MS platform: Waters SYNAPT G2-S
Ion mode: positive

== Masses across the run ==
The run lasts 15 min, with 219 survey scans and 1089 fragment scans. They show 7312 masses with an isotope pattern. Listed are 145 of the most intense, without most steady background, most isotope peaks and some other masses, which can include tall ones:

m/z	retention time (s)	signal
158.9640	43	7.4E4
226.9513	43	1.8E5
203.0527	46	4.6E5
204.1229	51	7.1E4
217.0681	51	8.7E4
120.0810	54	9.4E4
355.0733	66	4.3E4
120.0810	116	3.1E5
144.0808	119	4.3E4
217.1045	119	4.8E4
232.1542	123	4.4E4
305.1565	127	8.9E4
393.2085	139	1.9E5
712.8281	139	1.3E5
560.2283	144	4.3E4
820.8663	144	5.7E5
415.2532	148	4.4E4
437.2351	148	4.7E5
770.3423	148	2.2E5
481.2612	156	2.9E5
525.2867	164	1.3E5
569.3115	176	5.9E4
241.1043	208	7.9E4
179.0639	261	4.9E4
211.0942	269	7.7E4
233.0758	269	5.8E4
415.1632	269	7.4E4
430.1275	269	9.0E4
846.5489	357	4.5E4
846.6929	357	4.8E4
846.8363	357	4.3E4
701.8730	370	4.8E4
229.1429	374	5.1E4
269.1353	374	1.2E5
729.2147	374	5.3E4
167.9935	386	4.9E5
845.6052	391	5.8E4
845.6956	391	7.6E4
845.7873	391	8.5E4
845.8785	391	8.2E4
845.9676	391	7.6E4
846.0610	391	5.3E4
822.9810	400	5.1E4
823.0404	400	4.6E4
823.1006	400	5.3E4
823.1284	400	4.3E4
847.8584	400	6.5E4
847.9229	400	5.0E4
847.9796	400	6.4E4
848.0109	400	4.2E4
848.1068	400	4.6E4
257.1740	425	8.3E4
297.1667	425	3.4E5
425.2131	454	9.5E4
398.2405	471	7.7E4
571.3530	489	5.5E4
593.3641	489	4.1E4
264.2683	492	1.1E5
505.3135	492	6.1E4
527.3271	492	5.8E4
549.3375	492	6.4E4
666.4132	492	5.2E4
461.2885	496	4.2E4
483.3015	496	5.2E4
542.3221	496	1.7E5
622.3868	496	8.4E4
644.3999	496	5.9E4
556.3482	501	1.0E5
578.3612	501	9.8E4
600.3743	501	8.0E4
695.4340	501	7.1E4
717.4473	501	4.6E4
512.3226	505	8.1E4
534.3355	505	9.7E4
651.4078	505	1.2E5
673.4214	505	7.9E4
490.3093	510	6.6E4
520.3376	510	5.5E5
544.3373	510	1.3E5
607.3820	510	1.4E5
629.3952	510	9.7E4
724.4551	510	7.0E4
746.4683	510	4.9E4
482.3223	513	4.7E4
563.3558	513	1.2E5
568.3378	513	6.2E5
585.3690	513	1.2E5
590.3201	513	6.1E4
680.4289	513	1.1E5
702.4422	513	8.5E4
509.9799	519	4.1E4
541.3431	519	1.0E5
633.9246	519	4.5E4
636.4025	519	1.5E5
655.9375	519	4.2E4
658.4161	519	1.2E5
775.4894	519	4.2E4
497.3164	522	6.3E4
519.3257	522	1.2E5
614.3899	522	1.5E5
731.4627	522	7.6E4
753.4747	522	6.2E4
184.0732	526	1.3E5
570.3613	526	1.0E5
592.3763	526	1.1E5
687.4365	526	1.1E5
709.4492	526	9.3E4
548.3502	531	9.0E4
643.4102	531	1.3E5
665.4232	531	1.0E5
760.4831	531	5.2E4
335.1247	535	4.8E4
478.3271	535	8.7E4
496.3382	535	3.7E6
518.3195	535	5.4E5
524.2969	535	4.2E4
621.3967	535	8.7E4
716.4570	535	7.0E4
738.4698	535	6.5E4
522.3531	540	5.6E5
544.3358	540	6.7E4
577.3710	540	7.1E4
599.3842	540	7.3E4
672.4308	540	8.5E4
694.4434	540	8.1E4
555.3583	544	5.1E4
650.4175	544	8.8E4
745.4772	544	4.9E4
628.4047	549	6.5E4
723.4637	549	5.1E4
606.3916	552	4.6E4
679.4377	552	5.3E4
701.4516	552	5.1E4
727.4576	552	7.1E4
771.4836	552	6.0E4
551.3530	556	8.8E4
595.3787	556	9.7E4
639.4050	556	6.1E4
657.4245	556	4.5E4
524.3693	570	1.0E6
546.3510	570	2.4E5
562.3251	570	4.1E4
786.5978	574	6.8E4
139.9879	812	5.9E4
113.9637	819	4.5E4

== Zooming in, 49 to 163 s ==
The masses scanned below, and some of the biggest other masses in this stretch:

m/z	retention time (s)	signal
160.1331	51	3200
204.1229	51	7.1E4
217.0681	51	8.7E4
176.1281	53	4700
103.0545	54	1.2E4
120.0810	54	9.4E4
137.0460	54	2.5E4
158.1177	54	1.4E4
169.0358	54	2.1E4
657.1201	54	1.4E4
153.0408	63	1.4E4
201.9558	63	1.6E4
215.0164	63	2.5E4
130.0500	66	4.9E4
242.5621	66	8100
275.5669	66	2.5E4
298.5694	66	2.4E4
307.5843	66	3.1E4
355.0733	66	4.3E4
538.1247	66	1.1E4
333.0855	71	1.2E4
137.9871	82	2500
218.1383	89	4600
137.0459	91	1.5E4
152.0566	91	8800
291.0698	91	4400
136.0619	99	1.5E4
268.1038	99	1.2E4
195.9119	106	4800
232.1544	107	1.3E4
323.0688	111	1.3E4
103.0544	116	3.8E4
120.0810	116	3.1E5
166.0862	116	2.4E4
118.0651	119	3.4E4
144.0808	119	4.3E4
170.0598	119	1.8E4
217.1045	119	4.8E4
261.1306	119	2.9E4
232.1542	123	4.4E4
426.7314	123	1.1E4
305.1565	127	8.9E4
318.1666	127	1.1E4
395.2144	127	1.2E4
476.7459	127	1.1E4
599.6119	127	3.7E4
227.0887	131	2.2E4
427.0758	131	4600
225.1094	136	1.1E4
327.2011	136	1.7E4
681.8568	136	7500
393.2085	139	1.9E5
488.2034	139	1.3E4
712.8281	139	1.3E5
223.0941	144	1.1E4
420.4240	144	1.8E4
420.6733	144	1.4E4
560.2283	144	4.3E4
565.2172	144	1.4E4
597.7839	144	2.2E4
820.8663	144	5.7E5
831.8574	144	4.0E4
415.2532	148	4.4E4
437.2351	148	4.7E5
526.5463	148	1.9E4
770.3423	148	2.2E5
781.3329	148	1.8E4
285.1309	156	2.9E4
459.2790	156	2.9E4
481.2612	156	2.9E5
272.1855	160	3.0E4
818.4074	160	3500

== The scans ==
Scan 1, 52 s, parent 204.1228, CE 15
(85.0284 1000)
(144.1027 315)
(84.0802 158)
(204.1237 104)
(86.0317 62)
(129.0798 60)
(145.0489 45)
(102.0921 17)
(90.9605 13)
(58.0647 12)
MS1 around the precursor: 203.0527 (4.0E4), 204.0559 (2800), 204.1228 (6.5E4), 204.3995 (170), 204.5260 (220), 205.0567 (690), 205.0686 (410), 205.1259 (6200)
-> Ion formula C9H18NO4+; adduct and structure open. (p = 1.00).
Fragment ions:
  84.0802 C5H10N+
  85.0284 C4H5O2+
  144.1027 C7H14NO2+ loss of C2H4O2
  145.0489 C6H9O4+ loss of C3H9N
  204.1237 precursor

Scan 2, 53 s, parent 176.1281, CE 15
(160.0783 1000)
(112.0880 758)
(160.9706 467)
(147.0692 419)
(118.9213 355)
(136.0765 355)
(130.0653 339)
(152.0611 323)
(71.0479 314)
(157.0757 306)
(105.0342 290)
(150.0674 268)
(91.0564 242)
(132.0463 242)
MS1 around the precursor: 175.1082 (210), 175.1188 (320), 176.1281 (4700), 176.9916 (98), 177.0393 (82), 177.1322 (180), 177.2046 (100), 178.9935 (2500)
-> Unknown.

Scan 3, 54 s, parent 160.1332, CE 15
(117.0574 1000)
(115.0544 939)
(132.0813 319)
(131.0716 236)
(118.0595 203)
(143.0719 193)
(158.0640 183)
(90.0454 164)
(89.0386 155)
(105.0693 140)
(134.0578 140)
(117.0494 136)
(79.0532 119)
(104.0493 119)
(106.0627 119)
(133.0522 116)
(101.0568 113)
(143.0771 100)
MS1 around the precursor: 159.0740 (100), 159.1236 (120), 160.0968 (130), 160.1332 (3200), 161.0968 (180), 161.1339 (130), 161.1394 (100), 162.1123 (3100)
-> Ion formula probably C8H18NO2+. Some main peaks are unassigned, so the spectrum may be mixed.

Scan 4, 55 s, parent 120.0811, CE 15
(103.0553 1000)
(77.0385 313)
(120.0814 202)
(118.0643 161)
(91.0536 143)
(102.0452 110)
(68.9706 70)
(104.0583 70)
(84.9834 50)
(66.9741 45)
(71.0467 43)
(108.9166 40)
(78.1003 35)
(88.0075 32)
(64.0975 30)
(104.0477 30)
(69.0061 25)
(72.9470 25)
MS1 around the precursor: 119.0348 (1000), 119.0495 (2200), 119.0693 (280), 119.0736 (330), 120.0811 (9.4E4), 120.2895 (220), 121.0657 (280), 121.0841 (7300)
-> Ion formula C8H10N+; adduct and structure open. This scan alone may not settle the call. (p = 0.98).
Fragment ions:
  77.0385 C6H5+ loss of C2H5N
  91.0536 C7H7+ loss of CH3N
  103.0553 C8H7+ loss of NH3
  120.0814 precursor

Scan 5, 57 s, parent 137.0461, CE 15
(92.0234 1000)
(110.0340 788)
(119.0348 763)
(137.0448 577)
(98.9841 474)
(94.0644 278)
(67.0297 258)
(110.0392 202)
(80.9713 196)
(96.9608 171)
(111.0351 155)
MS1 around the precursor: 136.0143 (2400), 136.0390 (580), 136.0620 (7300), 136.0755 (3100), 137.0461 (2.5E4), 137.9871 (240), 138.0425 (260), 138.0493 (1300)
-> Ion C5H5N4O+, likely [M+H]+ of C5H4N4O; structure open. (p = 0.95).
Fragment ions:
  67.0297 C3H3N2+ loss of C2H2N2O
  92.0234 C4H2N3+ loss of CH3NO
  110.0340 C4H4N3O+ loss of HCN
  119.0348 C5H3N4+ loss of H2O
  137.0448 precursor
Structure candidates for C5H4N4O [M+H]+, most likely first:
  Allopurinol, Oc1ncnc2n[nH]cc12 46%
  Hypoxanthine, Oc1ncnc2nc[nH]c12 4%
  none of these 50%

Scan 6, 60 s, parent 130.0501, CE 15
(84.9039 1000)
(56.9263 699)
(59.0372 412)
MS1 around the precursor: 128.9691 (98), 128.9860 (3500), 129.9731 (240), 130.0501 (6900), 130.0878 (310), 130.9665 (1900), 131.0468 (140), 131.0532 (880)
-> Ion formula probably C5H8NO3+. Some main peaks are unassigned, so the spectrum may be mixed.

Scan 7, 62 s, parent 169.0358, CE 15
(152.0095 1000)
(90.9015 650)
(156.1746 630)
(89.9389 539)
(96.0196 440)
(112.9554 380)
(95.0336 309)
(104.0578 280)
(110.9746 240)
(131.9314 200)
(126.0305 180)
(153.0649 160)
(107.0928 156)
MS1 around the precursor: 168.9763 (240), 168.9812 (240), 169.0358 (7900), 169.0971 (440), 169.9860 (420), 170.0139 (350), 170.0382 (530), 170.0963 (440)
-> Ion formula C5H5N4O3+; adduct and structure open. This scan alone may not settle the call. Some main peaks are unassigned, so the spectrum may be mixed.

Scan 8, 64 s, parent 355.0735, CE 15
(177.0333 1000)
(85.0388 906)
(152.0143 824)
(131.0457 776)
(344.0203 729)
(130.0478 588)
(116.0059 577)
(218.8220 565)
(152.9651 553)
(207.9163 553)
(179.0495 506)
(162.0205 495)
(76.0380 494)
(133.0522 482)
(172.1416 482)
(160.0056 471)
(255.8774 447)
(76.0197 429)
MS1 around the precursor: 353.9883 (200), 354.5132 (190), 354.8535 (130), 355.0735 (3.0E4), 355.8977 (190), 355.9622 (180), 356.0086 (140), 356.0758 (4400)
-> Ion formula probably C10H19N4O6S2+. (p = 0.66).
Fragment ions:
  85.0388 C3H5N2O+
  131.0457 C4H7N2O3+
  177.0333 C5H9N2O3S+
  179.0495 C5H11N2O3S+
Structure candidates for C10H18N4O6S2 [M+H]+, most likely first:
  Cys-Gly disulfide, NC(CSSCC(N)C(=O)NCC(=O)O)C(=O)NCC(=O)O 40%
  NCC(=O)NC(CSSCC(NC(=O)CN)C(=O)O)C(=O)O 10%
  none of these 50%

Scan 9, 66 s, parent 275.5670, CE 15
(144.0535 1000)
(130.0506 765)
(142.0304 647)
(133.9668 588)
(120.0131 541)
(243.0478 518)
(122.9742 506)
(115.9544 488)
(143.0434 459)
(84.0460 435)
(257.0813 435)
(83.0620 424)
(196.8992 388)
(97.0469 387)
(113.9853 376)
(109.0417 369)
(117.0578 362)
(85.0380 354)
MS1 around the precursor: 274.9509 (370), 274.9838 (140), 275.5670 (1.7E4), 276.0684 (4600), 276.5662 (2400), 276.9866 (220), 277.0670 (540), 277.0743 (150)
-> Likely multiply charged ion. Another ion of the same compound would help confirm this. (p = 0.90)

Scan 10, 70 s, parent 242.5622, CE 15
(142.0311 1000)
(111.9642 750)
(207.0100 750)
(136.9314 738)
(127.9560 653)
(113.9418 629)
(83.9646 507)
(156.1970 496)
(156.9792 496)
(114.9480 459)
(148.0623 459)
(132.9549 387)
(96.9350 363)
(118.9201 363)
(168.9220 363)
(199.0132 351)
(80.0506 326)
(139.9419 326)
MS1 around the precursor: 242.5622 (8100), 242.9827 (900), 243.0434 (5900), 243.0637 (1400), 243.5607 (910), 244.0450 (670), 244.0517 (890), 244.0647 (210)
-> Likely multiply charged ion. Another ion of the same compound would help confirm this. (p = 0.90) The spectrum may be mixed.

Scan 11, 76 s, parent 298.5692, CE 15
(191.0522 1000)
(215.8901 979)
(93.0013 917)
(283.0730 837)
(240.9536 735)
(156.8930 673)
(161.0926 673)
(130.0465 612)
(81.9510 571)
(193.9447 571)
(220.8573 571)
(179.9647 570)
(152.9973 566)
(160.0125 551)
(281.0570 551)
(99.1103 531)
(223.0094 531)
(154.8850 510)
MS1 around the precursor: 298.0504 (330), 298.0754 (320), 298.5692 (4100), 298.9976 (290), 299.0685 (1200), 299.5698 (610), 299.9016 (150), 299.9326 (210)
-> Likely multiply charged ion. Another ion of the same compound would help confirm this. (p = 0.90)

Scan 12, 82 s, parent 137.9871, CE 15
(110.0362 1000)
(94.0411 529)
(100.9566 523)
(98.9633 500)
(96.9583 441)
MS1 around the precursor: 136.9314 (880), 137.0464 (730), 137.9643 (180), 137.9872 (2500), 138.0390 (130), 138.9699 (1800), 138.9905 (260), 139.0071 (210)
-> Likely inorganic or metal-containing ion. This scan alone may not settle the call. (p = 0.78)

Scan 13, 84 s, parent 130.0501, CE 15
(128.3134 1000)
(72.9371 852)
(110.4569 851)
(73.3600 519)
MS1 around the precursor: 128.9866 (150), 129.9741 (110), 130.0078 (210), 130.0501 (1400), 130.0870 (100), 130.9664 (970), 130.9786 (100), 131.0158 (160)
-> Ion formula C5H8NO3+; adduct and structure open. This scan alone may not settle the call. Some main peaks are unassigned, so the spectrum may be mixed. The spectrum may be mixed.

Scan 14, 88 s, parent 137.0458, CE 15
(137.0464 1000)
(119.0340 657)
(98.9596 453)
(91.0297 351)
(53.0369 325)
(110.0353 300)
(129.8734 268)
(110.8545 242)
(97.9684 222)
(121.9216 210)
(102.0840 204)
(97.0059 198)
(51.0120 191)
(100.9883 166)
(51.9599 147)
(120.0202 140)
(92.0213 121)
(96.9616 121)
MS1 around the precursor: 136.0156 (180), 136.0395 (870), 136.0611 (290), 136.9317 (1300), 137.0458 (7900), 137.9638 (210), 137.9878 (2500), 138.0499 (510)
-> Ion formula probably C5H5N4O+. Some main peaks are unassigned, so the spectrum may be mixed.

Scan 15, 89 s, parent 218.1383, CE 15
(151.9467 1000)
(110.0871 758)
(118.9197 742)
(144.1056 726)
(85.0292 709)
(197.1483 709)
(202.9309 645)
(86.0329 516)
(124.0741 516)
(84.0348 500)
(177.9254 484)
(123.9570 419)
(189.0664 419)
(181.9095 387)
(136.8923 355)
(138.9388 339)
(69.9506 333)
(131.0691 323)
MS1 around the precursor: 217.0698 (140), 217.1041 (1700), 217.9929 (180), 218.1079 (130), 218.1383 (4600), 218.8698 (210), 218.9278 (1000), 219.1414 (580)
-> Ion formula probably C10H20NO4+. This scan alone may not settle the call. Some main peaks are unassigned, so the spectrum may be mixed.

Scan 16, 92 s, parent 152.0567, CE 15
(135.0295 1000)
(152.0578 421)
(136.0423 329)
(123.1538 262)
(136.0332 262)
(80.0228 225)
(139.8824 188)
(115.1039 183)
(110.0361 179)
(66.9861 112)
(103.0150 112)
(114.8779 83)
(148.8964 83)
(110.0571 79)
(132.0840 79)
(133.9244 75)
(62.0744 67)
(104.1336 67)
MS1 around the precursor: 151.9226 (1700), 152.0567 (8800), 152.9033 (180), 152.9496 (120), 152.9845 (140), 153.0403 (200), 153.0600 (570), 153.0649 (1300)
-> Ion formula probably C5H6N5O+.

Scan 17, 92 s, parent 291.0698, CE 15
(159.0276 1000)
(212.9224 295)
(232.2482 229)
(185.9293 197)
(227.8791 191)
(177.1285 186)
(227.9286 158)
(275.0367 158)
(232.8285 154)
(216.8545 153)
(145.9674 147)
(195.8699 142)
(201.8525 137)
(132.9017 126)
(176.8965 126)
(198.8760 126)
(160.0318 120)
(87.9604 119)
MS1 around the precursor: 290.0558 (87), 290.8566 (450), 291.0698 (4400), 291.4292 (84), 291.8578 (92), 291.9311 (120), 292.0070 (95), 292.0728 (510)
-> Ion formula C10H12N4NaO5+; adduct and structure open. This scan alone may not settle the call. Some main peaks are unassigned, so the spectrum may be mixed.

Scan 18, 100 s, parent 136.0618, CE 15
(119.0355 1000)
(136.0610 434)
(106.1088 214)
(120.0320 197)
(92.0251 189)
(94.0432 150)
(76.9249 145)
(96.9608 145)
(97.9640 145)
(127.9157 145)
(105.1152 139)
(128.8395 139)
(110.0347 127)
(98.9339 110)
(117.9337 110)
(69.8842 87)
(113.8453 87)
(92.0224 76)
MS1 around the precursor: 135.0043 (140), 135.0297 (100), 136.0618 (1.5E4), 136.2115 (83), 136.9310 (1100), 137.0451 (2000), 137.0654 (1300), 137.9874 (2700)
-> Ion formula C5H6N5+; adduct and structure open. May be an in-source fragment. Some main peaks are unassigned, so the spectrum may be mixed.

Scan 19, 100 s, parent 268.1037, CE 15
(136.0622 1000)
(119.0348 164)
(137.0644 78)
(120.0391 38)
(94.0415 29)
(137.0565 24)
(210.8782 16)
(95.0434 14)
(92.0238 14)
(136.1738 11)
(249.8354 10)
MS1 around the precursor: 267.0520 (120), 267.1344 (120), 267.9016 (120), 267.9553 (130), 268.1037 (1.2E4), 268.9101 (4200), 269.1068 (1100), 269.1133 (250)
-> [M+H]+ of C10H13N5O4; best candidate, uncertain: Adenosine, Nc1ncnc2c1ncn2C1OC(CO)C(O)C1O. (p = 0.60). Likely class: Purine nucleosides.
Fragment ions:
  136.0622 C5H6N5+
Structure candidates for C10H13N5O4 [M+H]+, most likely first:
  Adenosine, Nc1ncnc2c1ncn2C1OC(CO)C(O)C1O 60%
  Nc1ncnc2c1ncn2C(CO)OC(C=O)CO 9%
  none of these 31%

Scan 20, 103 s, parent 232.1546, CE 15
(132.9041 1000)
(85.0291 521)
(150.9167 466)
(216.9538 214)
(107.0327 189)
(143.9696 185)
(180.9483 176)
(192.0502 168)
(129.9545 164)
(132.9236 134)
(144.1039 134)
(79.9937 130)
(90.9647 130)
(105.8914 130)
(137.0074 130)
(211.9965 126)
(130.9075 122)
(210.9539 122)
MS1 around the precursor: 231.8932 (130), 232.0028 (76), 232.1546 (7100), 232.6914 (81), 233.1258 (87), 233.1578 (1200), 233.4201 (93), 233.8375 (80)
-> Ion formula probably C11H22NO4+. This scan alone may not settle the call. Some main peaks are unassigned, so the spectrum may be mixed.

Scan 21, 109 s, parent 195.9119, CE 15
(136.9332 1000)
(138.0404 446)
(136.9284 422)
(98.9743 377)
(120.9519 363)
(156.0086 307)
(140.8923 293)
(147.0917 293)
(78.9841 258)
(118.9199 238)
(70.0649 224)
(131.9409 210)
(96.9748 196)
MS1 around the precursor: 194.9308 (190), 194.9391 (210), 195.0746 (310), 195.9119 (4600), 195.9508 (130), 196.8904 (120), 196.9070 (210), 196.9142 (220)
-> Unknown.

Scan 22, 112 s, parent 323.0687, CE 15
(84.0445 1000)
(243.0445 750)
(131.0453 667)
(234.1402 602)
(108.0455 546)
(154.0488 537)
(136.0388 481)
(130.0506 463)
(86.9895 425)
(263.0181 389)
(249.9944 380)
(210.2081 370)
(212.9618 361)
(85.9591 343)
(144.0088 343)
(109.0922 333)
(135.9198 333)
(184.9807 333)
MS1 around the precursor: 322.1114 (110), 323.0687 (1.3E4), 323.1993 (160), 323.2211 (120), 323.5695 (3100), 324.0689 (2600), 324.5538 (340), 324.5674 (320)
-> Candidate ion formulas, none certain: C14H15N2O5S+, score 0.23.

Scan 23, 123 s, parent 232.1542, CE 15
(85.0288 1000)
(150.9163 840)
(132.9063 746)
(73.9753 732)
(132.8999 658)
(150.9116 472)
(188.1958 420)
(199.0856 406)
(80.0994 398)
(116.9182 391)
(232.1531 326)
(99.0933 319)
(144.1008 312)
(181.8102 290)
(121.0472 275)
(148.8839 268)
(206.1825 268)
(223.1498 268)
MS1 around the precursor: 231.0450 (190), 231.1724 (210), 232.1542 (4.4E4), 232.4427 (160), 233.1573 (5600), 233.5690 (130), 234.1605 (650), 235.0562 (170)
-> acylcarnitine; CAR 4:0; C11H21NO4; [M+H]+.
Fragment ions:
  85.0288 C4H5O2+
  232.1531 precursor

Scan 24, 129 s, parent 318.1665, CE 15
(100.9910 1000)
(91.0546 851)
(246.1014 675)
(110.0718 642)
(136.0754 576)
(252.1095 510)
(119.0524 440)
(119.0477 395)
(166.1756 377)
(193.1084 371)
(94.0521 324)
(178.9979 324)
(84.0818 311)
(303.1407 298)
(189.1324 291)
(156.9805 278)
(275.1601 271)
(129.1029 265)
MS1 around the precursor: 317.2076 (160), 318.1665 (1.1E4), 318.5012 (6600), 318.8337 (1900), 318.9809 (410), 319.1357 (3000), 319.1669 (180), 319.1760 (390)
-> No annotation. The spectrum may be mixed.

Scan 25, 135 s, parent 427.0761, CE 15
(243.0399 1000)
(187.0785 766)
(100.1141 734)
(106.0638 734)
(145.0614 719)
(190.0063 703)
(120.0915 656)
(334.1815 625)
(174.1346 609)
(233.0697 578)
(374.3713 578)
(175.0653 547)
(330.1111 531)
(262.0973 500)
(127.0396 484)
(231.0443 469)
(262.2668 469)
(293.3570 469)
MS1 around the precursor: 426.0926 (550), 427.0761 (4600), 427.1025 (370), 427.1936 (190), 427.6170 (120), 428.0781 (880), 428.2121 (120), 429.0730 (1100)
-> No annotation.

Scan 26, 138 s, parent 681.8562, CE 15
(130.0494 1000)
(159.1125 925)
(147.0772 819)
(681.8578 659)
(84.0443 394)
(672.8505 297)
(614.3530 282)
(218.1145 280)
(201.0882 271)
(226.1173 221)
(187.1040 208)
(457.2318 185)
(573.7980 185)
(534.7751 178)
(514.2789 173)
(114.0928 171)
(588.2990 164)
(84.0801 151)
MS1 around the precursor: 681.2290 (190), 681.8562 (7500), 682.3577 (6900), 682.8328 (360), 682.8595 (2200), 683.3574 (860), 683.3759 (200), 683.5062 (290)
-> Unknown. The spectrum may be mixed.

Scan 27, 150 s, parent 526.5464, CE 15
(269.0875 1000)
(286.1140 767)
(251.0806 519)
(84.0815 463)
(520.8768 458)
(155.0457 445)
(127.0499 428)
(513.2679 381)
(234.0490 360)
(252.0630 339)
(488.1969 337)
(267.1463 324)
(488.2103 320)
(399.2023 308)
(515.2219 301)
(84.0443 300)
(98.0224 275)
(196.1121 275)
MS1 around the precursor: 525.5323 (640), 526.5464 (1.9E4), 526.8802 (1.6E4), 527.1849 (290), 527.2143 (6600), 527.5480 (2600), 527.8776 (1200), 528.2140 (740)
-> No annotation. The spectrum may be mixed.

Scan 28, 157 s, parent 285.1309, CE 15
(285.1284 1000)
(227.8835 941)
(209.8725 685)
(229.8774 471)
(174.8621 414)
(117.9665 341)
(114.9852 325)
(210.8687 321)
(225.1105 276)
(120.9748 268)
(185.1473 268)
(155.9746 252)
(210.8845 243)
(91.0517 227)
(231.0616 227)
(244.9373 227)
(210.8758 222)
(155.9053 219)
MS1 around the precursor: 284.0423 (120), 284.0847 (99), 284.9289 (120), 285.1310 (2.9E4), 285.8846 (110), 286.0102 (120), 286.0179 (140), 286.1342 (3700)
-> Precursor loses C2H4O2 to 225.1105.

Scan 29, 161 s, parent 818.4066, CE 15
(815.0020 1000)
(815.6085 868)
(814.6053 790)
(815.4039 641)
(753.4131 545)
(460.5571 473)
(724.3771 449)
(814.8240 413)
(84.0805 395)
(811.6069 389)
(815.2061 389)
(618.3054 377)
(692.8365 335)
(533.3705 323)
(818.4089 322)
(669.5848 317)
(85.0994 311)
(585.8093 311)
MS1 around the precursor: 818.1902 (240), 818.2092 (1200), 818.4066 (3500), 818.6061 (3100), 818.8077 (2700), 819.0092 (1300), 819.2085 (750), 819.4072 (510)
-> No annotation. The spectrum may be mixed.

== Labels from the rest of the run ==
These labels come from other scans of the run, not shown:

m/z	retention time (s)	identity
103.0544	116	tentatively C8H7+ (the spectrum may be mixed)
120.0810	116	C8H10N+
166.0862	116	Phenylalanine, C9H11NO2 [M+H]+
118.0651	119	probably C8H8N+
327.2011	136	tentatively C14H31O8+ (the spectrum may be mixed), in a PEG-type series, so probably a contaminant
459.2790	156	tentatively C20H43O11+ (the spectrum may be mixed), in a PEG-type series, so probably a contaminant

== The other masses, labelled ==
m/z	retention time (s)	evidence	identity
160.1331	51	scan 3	tentatively C8H18NO2+ (the spectrum may be mixed)
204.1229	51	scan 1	C9H18NO4+
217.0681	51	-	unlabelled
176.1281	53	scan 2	unlabelled
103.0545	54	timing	probably an in-source fragment of the molecule that gives 120.0810 (C8H10N+)
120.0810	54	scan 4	probably C8H10N+
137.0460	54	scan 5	probably C5H4N4O [M+H]+
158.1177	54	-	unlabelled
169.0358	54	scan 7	probably C5H5N4O3+ (the spectrum may be mixed)
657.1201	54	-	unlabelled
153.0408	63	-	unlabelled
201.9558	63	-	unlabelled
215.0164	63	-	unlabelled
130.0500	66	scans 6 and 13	tentatively C5H8NO3+ (the spectrum may be mixed)
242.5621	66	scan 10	probably a multiply charged ion
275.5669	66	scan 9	probably a multiply charged ion
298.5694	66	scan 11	probably a multiply charged ion
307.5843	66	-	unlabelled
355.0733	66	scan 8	tentatively C10H19N4O6S2+
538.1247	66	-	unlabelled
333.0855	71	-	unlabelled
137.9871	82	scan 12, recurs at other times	probably an inorganic or metal-containing ion (perhaps background, or a peak's tail)
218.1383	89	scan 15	tentatively C10H20NO4+ (the spectrum may be mixed)
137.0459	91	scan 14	tentatively C5H5N4O+ (the spectrum may be mixed)
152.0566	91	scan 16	tentatively C5H6N5O+
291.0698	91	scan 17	probably C10H12N4NaO5+ (the spectrum may be mixed)
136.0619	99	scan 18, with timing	C5H6N5+, probably an in-source fragment of the molecule that gives 268.1038 (tentatively Adenosine)
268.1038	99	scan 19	tentatively Adenosine, C10H13N5O4 [M+H]+
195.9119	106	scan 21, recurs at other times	unlabelled (perhaps background, or a peak's tail)
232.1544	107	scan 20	tentatively C11H22NO4+ (the spectrum may be mixed)
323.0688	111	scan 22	unlabelled
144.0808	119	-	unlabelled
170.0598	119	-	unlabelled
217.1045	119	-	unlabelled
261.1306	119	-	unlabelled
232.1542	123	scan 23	CAR 4:0, C11H21NO4 [M+H]+
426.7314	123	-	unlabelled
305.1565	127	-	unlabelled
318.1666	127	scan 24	unlabelled
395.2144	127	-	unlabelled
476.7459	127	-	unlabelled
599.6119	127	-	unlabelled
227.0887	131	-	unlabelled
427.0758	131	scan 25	unlabelled
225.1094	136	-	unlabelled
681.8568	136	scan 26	unlabelled
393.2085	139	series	likely a PEG-type polymer or detergent, one of a series 44.026 Da apart in neutral mass
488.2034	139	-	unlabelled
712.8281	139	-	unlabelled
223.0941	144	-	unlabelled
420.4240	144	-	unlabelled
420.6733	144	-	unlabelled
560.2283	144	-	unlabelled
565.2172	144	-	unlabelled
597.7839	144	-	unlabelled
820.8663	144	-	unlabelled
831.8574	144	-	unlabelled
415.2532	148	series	likely a PEG-type polymer or detergent, one of a series 44.026 Da apart in neutral mass
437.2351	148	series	likely a PEG-type polymer or detergent, one of a series 44.026 Da apart in neutral mass
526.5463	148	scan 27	unlabelled
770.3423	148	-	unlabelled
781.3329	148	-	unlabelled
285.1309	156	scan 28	unlabelled
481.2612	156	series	likely a PEG-type polymer or detergent, one of a series 44.026 Da apart in neutral mass
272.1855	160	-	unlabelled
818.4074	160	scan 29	unlabelled

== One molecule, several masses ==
- At 99 s, 2 masses probably come from one molecule, tentatively Adenosine (C10H13N5O4): 268.1038 [M+H]+ and 136.0619 fragment.